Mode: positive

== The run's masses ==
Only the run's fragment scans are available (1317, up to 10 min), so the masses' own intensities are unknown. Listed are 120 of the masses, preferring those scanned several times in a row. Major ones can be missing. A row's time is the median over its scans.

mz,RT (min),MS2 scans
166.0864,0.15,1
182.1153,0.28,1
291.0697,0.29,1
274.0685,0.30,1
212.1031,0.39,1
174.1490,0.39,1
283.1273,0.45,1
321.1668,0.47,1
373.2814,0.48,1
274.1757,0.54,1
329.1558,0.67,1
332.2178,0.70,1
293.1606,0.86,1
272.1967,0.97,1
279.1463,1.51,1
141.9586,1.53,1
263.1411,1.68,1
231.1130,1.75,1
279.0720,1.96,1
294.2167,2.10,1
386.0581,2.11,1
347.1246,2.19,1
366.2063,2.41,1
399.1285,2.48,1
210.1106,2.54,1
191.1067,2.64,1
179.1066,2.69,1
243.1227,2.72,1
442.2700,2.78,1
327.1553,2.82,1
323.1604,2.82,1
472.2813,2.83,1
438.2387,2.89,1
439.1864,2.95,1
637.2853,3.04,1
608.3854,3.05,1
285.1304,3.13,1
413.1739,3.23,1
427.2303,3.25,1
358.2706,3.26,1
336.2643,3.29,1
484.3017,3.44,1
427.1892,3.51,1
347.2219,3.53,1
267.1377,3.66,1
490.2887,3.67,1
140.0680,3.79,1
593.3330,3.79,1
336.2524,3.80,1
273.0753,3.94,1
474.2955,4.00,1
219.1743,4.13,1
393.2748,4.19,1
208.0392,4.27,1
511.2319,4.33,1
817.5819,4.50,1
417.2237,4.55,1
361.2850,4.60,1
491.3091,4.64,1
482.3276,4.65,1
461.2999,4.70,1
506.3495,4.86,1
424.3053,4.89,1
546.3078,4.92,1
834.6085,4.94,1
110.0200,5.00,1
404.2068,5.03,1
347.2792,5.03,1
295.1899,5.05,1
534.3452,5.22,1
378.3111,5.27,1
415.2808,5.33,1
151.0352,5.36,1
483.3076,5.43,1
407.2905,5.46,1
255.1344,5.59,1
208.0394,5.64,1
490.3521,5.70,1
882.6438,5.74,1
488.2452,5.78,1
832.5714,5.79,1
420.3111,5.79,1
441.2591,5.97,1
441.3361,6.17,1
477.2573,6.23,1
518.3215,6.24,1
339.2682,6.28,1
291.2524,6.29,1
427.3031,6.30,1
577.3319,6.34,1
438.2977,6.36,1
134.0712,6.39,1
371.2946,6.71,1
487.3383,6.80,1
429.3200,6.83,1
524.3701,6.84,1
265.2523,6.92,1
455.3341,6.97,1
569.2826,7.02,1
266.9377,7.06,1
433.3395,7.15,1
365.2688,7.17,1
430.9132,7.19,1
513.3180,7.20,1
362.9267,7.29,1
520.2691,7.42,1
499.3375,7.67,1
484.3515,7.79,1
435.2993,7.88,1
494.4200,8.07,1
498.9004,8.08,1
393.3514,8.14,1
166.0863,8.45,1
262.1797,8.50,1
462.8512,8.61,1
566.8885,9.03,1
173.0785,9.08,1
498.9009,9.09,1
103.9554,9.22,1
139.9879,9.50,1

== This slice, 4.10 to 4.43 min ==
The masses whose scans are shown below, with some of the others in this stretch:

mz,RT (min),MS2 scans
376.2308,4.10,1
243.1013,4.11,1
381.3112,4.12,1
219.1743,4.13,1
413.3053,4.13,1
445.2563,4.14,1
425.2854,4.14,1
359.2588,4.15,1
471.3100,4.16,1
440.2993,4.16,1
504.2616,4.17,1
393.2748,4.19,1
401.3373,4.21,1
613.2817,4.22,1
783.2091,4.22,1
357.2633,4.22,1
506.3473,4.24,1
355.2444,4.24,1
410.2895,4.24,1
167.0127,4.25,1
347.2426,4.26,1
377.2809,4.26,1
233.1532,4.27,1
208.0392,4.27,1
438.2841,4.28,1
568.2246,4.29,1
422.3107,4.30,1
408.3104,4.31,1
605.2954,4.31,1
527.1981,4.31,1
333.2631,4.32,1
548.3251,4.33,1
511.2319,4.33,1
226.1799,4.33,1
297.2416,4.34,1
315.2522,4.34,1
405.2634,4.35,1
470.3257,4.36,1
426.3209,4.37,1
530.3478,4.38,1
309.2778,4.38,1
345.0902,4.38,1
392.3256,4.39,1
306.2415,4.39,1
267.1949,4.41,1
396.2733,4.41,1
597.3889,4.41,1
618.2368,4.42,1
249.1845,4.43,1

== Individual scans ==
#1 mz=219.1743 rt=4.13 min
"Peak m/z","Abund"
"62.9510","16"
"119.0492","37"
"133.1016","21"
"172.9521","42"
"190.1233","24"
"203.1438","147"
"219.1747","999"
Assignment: Ion formula C15H23O+; adduct and structure open.
Peaks: 119.0492 C8H7O+; 133.1016 C10H13+ (C5H10O lost); 203.1438 C14H19O+ (CH4 lost); 219.1747 C15H23O+ precursor

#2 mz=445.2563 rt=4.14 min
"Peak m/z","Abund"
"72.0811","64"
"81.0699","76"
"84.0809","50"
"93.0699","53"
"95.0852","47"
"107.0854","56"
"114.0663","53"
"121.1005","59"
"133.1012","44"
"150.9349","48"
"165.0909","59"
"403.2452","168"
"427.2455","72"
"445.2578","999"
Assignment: Precursor loses H2O to 427.2455, C2H2O to 403.2452. By mass alone: 133.1012 C10H13+, 121.1005 C9H13+, 114.0663 C4H8N3O+, 107.0854 C8H11+, 95.0852 C7H11+, 93.0699 C7H9+, 84.0809 C5H10N+, 81.0699 C6H9+, 72.0811 C4H10N+. Often a marker: 84.0809 (lysine or pipecolate immonium); isomers are possible. Tentative formulas, best first: C22H33N6O4+, score 0.31. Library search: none.

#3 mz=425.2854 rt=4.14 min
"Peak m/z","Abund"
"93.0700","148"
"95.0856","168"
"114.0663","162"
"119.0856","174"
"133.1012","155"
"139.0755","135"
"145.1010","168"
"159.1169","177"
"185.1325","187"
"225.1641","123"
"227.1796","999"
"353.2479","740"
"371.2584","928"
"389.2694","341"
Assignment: By mass alone: 159.1169 C12H15+, 145.1010 C11H13+, 133.1012 C10H13+, 119.0856 C9H11+, 114.0663 C4H8N3O+, 95.0856 C7H11+, 93.0700 C7H9+. No confident formula. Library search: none.

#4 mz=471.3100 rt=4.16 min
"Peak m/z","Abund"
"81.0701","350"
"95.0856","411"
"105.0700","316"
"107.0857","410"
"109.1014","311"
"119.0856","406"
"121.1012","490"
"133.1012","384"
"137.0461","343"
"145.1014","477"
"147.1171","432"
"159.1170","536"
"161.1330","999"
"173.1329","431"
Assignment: By mass alone: 173.1329 C13H17+, 161.1330 C12H17+, 159.1170 C12H15+, 147.1171 C11H15+, 145.1014 C11H13+, 133.1012 C10H13+, 121.1012 C9H13+, 119.0856 C9H11+, 109.1014 C8H13+, 107.0857 C8H11+, 105.0700 C8H9+, 95.0856 C7H11+, 81.0701 C6H9+. No confident formula. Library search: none.

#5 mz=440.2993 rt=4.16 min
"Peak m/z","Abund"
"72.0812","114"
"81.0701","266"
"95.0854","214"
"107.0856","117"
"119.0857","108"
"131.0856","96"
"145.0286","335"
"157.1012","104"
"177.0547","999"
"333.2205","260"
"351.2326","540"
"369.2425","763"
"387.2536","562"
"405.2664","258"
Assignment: C24H42NO6+; most likely C24H38O6 as [M+NH4]+. No structure assigned. Class: Steroids and steroid derivatives.
Peaks: 81.0701 C6H9+; 95.0854 C7H11+; 107.0856 C8H11+; 119.0857 C9H11+; 131.0856 C10H11+; 145.0286 C9H5O2+; 157.1012 C12H13+; 177.0547 C10H9O3+; 351.2326 C24H31O2+; 369.2425 C24H33O3+; 387.2536 C24H35O4+ (2 H2O + NH3 lost)

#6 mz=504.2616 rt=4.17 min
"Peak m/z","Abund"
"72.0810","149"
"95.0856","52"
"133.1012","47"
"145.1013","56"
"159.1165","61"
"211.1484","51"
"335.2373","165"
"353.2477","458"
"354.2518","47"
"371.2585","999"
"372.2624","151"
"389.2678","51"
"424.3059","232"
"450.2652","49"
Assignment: Tentative composition C24H42NO8S+.

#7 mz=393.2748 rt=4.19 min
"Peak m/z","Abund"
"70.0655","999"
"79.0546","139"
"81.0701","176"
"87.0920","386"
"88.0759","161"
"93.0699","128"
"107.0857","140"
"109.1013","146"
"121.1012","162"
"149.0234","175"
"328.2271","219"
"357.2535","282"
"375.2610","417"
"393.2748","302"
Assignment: C22H37N2O4+; most likely C22H36N2O4 as [M+H]+. No structure assigned.
Peaks: 70.0655 C4H8N+; 79.0546 C6H7+; 81.0701 C6H9+; 87.0920 C4H11N2+; 88.0759 C4H10NO+; 93.0699 C7H9+; 107.0857 C8H11+; 109.1013 C8H13+; 121.1012 C9H13+; 149.0234 C8H5O3+; 328.2271 C21H30NO2+; 357.2535 C22H33N2O2+ (2 H2O lost); 393.2748 C22H37N2O4+ precursor

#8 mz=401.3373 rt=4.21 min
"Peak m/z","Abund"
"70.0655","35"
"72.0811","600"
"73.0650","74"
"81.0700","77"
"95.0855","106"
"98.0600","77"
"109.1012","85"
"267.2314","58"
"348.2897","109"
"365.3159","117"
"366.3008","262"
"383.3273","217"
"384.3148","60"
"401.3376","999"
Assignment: C22H45N2O4+; most likely C22H44N2O4 as [M+H]+. No structure assigned.
Peaks: 70.0655 C4H8N+; 72.0811 C4H10N+; 73.0650 C4H9O+; 81.0700 C6H9+; 95.0855 C7H11+; 98.0600 C5H8NO+; 109.1012 C8H13+; 267.2314 C17H31O2+; 348.2897 C22H38NO2+ (2 H2O + NH3 lost); 365.3159 C22H41N2O2+ (2 H2O lost); 366.3008 C22H40NO3+ (H2O + NH3 lost); 383.3273 C22H43N2O3+ (H2O lost); 401.3376 C22H45N2O4+ precursor

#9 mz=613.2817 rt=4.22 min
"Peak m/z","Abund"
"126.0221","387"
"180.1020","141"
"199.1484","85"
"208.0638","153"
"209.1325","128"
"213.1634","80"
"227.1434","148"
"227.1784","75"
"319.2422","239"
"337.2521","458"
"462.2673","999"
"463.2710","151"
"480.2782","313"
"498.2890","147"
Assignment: Tentatively 3-Sulfocholyltaurine, CC(CCC(=O)NCCS(=O)(=O)O)C1CCC2C3C(O)CC4CC(OS(=O)(=O)O)CCC4(C)C3CC(O)C12C or a related isomer (C26H45NO10S2, [M+NH4]+). Class: Steroids and steroid derivatives.
Peaks: 126.0221 C2H8NO3S+; 180.1020 C10H14NO2+; 199.1484 C15H19+; 208.0638 C7H14NO4S+; 213.1634 C16H21+; 227.1434 C16H19O+; 227.1784 C17H23+; 480.2782 C22H42NO10+
Candidates for C26H45NO10S2 [M+NH4]+, with the chance of each: 3-Sulfocholyltaurine, CC(CCC(=O)NCCS(=O)(=O)O)C1CCC2C3C(O)CC4CC(OS(=O)(=O)O)CCC4(C)C3CC(O)C12C, p=0.28; CC(CCC(=O)NCCS(=O)(=O)O)C1CCC2C3C(OS(=O)(=O)O)CC4CC(O)CCC4(C)C3CC(O)C12C, p=0.14; CC(CCC(=O)NCCS(=O)(=O)O)C1CCC2C3C(O)CC4CC(O)CCC4(C)C3CC(OS(=O)(=O)O)C12C (in silico), p=0.03; other, p=0.55

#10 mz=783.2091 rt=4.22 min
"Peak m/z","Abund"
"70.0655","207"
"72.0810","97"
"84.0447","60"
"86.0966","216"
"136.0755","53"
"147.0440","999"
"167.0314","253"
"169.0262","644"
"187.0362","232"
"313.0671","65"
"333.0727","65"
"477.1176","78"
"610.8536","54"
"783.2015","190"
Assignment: By mass alone: 86.0966 C5H12N+, 84.0447 C4H6NO+, 72.0810 C4H10N+, 70.0655 C4H8N+. Often a marker: 86.0966 (leucine or isoleucine immonium), 70.0655 (proline immonium); isomers are possible. No confident formula. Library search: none.

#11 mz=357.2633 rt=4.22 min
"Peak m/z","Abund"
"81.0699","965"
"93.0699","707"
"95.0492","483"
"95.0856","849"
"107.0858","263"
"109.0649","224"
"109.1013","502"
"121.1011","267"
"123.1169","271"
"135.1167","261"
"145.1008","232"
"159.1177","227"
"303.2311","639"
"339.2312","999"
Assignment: C20H37O5+; most likely C20H36O5 as [M+H]+. No structure assigned.
Peaks: 81.0699 C6H9+; 93.0699 C7H9+; 95.0492 C6H7O+; 95.0856 C7H11+; 107.0858 C8H11+; 109.0649 C7H9O+; 109.1013 C8H13+; 121.1011 C9H13+; 123.1169 C9H15+; 135.1167 C10H15+; 145.1008 C11H13+; 159.1177 C12H15+; 303.2311 C20H31O2+ (3 H2O lost)
Candidates for C20H36O5 [M+H]+, with the chance of each: 13,14-dihydro Prostaglandin E1, CCCCCC(O)CCC1C(O)CC(=O)C1CCCCCCC(=O)O, p=0.16; CCCCCC(O)C=CC1CC(O)C(O)C1CCCCCCC(=O)O, p=0.05; CC(O)CCCC(O)C=CC1C(O)CC(=O)C1CCCCCCCO, p=0.03; other, p=0.76

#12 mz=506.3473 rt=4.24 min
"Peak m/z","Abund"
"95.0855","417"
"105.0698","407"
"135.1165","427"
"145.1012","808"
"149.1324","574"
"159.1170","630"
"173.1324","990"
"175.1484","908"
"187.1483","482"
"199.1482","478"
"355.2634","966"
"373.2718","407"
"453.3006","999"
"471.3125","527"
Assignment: Ion formula C29H48NO6+; adduct and structure open.
Peaks: 95.0855 C7H11+; 105.0698 C8H9+; 135.1165 C10H15+; 145.1012 C11H13+; 149.1324 C11H17+; 159.1170 C12H15+; 173.1324 C13H17+; 175.1484 C13H19+; 187.1483 C14H19+; 199.1482 C15H19+; 355.2634 C24H35O2+; 453.3006 C29H41O4+ (2 H2O + NH3 lost); 471.3125 C29H43O5+ (H2O + NH3 lost)

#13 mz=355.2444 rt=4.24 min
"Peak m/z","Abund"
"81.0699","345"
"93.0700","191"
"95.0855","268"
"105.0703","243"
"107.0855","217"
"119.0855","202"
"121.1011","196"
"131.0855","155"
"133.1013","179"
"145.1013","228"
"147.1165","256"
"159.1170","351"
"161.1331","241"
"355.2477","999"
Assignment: By mass alone: 161.1331 C12H17+, 159.1170 C12H15+, 147.1165 C11H15+, 145.1013 C11H13+, 133.1013 C10H13+, 131.0855 C10H11+, 121.1011 C9H13+, 119.0855 C9H11+, 107.0855 C8H11+, 105.0703 C8H9+, 95.0855 C7H11+, 93.0700 C7H9+, 81.0699 C6H9+. No confident formula. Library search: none.

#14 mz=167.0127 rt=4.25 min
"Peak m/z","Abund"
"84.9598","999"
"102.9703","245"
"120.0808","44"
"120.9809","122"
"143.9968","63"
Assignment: Likely inorganic or metal-containing ion.

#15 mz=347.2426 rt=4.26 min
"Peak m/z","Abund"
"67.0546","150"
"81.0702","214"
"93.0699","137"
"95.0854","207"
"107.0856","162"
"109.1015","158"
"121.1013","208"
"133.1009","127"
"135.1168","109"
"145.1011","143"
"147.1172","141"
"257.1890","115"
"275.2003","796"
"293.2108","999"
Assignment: C18H35O6+; most likely C18H34O6 as [M+H]+. No structure assigned. Class: Fatty Acyls.
Peaks: 67.0546 C5H7+; 81.0702 C6H9+; 93.0699 C7H9+; 95.0854 C7H11+; 107.0856 C8H11+; 109.1015 C8H13+; 121.1013 C9H13+; 133.1009 C10H13+; 135.1168 C10H15+; 145.1011 C11H13+; 147.1172 C11H15+; 257.1890 C18H25O+; 275.2003 C18H27O2+; 293.2108 C18H29O3+ (3 H2O lost)

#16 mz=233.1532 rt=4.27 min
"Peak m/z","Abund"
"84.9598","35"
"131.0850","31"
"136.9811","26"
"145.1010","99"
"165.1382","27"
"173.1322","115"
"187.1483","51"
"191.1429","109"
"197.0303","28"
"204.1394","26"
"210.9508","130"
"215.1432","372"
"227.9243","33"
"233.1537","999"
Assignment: Ion formula C15H21O2+; adduct and structure open.
Peaks: 131.0850 C10H11+; 145.1010 C11H13+ (C4H8O2 lost); 173.1322 C13H17+ (C2H4O2 lost); 187.1483 C14H19+ (CH2O2 lost); 191.1429 C13H19O+ (C2H2O lost); 215.1432 C15H19O+ (H2O lost); 233.1537 C15H21O2+ precursor

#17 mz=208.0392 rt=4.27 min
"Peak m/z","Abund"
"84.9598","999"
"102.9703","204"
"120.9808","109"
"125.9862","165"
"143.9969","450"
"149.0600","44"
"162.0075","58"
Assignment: Likely calcium adduct ion: CaC7H10N3O2+.

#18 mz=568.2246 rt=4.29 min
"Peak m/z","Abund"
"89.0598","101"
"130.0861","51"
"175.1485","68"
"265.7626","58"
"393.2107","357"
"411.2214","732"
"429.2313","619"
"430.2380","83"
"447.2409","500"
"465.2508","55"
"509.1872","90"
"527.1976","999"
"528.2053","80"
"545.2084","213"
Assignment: By mass alone: 89.0598 C4H9O2+. No confident formula. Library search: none.

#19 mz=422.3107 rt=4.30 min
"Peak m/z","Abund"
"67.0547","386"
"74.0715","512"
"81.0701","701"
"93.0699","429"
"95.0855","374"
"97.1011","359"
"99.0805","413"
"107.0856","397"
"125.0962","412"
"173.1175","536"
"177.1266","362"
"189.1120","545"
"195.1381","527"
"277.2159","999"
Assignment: Likely the lipid MG 18:1;O3 (C21H40O7, [M+NH4]+).
Peaks: 67.0547 C5H7+; 81.0701 C6H9+; 93.0699 C7H9+; 95.0855 C7H11+; 97.1011 C7H13+; 99.0805 C6H11O+; 107.0856 C8H11+; 125.0962 C8H13O+; 173.1175 C9H17O3+; 177.1266 C12H17O+; 189.1120 C9H17O4+; 195.1381 C12H19O2+; 277.2159 C18H29O2+

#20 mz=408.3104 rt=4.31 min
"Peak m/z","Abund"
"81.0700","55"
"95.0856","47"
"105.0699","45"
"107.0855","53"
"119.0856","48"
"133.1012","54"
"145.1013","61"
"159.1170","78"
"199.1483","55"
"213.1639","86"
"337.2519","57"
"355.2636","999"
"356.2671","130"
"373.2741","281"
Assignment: Tentatively 7alpha-hydroxy-3-oxo-5beta-cholan-24-oate, CC(CCC(=O)O)C1CCC2C3C(O)CC4CC(=O)CCC4(C)C3CCC12C or a related isomer (C24H38O4, [M+NH4]+). Class: Steroids and steroid derivatives.
Peaks: 81.0700 C6H9+; 95.0856 C7H11+; 105.0699 C8H9+; 107.0855 C8H11+; 119.0856 C9H11+; 133.1012 C10H13+; 145.1013 C11H13+; 159.1170 C12H15+; 199.1483 C15H19+; 213.1639 C16H21+; 337.2519 C24H33O+; 355.2636 C24H35O2+ (2 H2O + NH3 lost); 373.2741 C24H37O3+ (H2O + NH3 lost)

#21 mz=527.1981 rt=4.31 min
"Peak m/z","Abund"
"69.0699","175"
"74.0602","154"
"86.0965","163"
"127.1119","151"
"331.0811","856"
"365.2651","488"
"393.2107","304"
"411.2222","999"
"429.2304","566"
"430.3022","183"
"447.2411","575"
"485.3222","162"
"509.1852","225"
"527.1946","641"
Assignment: Precursor loses SO3 to 447.2411. By mass alone: 127.1119 C8H15O+, 86.0965 C5H12N+, 74.0602 C3H8NO+, 69.0699 C5H9+. Often a marker: 86.0965 (leucine or isoleucine immonium); isomers are possible. No confident formula. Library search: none.

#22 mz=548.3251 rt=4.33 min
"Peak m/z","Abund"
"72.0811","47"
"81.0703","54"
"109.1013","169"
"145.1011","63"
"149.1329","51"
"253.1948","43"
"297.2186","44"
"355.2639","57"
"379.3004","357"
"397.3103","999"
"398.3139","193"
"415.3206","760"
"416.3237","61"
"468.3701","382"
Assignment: Tentative composition C27H50NO8S+.

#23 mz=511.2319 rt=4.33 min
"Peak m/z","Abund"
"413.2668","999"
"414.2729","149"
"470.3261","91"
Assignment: C24H40NaO8S+; most likely C24H40O8S as [M+Na]+. No structure assigned. Class: Steroids and steroid derivatives.
Peaks: 413.2668 C24H38NaO4+ (H2O4S lost)

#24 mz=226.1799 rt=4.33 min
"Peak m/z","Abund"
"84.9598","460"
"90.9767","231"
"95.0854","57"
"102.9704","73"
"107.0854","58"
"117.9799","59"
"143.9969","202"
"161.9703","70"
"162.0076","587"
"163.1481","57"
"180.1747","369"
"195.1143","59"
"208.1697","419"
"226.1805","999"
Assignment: Ion formula C13H24NO2+; adduct and structure open. A better scan would help confirm this.

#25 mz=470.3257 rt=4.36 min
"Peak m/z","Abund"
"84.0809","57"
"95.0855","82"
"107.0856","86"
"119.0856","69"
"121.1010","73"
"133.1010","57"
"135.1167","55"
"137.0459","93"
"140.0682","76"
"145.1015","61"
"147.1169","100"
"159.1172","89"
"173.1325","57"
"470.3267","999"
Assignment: By mass alone: 173.1325 C13H17+, 159.1172 C12H15+, 147.1169 C11H15+, 145.1015 C11H13+, 137.0459 C5H5N4O+, 135.1167 C10H15+, 133.1010 C10H13+, 121.1010 C9H13+, 119.0856 C9H11+, 107.0856 C8H11+, 95.0855 C7H11+, 84.0809 C5H10N+. Often a marker: 84.0809 (lysine or pipecolate immonium); isomers are possible. No confident formula. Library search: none.

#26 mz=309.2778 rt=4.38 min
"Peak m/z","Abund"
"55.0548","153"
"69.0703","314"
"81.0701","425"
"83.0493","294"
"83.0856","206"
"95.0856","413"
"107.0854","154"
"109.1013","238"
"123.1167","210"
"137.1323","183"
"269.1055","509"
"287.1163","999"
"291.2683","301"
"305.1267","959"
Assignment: C20H37O2+; most likely C20H36O2 as [M+H]+. No structure assigned.
Peaks: 55.0548 C4H7+; 69.0703 C5H9+; 81.0701 C6H9+; 83.0493 C5H7O+; 83.0856 C6H11+; 95.0856 C7H11+; 107.0854 C8H11+; 109.1013 C8H13+; 123.1167 C9H15+; 137.1323 C10H17+; 291.2683 C20H35O+ (H2O lost)

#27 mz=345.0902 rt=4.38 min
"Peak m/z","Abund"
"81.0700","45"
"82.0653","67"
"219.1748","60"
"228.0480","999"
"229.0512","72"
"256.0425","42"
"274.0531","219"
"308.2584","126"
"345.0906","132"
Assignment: C17H17N2O4S+; most likely C17H16N2O4S as [M+H]+. No structure assigned.
Peaks: 81.0700 C6H9+; 82.0653 C5H8N+; 228.0480 C13H10NOS+; 256.0425 C14H10NO2S+ (C3H7NO2 lost); 274.0531 C14H12NO3S+ (C3H5NO lost); 345.0906 C17H17N2O4S+ precursor

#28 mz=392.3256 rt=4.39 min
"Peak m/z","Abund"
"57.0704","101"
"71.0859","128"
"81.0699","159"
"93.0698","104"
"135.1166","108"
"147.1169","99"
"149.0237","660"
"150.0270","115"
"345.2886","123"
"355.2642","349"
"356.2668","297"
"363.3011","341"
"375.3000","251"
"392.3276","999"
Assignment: Tentative composition C23H42N3O2+.
Peaks: 57.0704 C4H9+; 71.0859 C5H11+; 81.0699 C6H9+; 93.0698 C7H9+; 135.1166 C10H15+; 147.1169 C11H15+; 345.2886 C22H37N2O+ (CH5NO lost); 363.3011 C22H39N2O2+ (CH3N lost); 375.3000 C23H39N2O2+ (NH3 lost); 392.3276 C23H42N3O2+ precursor

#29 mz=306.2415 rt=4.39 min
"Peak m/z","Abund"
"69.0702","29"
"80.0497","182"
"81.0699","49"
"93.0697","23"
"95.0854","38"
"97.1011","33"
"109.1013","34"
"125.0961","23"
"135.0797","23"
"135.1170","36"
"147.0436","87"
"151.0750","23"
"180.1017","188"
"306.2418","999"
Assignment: Tentative composition C19H32NO2+.
Peaks: 69.0702 C5H9+; 80.0497 C5H6N+; 81.0699 C6H9+; 93.0697 C7H9+; 95.0854 C7H11+; 97.1011 C7H13+; 109.1013 C8H13+; 125.0961 C8H13O+; 135.0797 C9H11O+; 135.1170 C10H15+; 147.0436 C9H7O2+; 151.0750 C9H11O2+; 180.1017 C10H14NO2+; 306.2418 C19H32NO2+ precursor

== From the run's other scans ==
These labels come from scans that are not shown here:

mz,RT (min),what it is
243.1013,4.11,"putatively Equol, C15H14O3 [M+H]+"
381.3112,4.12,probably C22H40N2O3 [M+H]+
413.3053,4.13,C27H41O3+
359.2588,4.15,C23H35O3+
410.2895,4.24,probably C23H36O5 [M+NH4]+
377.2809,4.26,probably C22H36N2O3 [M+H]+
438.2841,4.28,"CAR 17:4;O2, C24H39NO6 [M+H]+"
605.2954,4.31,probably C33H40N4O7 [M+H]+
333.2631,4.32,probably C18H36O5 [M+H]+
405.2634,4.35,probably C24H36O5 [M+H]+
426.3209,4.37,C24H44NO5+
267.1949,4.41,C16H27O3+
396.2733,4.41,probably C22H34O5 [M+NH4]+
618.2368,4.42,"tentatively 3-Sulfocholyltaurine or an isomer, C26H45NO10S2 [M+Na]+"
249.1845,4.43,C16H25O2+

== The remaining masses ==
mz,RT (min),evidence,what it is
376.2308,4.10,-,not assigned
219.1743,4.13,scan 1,C15H23O+
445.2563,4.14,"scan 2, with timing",probably [M+Na]+ of the molecule that gives 440.2993 (C24H38O6)
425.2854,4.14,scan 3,not assigned
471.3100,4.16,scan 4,not assigned
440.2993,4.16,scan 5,probably C24H38O6 [M+NH4]+
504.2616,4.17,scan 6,tentatively C24H42NO8S+
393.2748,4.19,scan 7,probably C22H36N2O4 [M+H]+
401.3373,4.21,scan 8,probably C22H44N2O4 [M+H]+
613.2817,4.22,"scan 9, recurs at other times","tentatively 3-Sulfocholyltaurine or an isomer, C26H45NO10S2 [M+NH4]+ (perhaps background, or a peak's tail)"
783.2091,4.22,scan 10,not assigned
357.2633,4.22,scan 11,probably C20H36O5 [M+H]+
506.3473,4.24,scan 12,C29H48NO6+
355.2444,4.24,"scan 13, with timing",probably [M+Na]+ of the molecule that gives 333.2631 (C18H36O5)
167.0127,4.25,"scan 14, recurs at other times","probably an inorganic or metal-containing ion (perhaps background, or a peak's tail)"
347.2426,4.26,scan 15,probably C18H34O6 [M+H]+
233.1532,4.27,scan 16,C15H21O2+
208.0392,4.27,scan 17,probably a calcium adduct ion
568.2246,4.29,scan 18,not assigned
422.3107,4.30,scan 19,"likely MG 18:1;O3, C21H40O7 [M+NH4]+"
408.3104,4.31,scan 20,"tentatively 7alpha-hydroxy-3-oxo-5beta-cholan-24-oate or an isomer, C24H38O4 [M+NH4]+"
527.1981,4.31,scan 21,not assigned
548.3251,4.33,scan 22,tentatively C27H50NO8S+
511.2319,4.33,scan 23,probably C24H40O8S [M+Na]+
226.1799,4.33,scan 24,probably C13H24NO2+
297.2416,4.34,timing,probably [M+H-2H2O]+ of the molecule that gives 333.2631 (C18H36O5)
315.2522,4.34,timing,probably [M+H-H2O]+ of the molecule that gives 333.2631 (C18H36O5)
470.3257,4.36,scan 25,not assigned
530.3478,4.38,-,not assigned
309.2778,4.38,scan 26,probably C20H36O2 [M+H]+
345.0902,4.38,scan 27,probably C17H16N2O4S [M+H]+
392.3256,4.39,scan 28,tentatively C23H42N3O2+
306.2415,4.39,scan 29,tentatively C19H32NO2+
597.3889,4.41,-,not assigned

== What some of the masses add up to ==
- At 4.16 min, 2 masses probably come from one molecule, C24H38O6: 440.2993 [M+NH4]+ and 445.2563 [M+Na]+.
- At 4.32 min, 4 masses probably come from one molecule, C18H36O5: 333.2631 [M+H]+, 355.2444 [M+Na]+, 315.2522 [M+H-H2O]+ and 297.2416 [M+H-2H2O]+.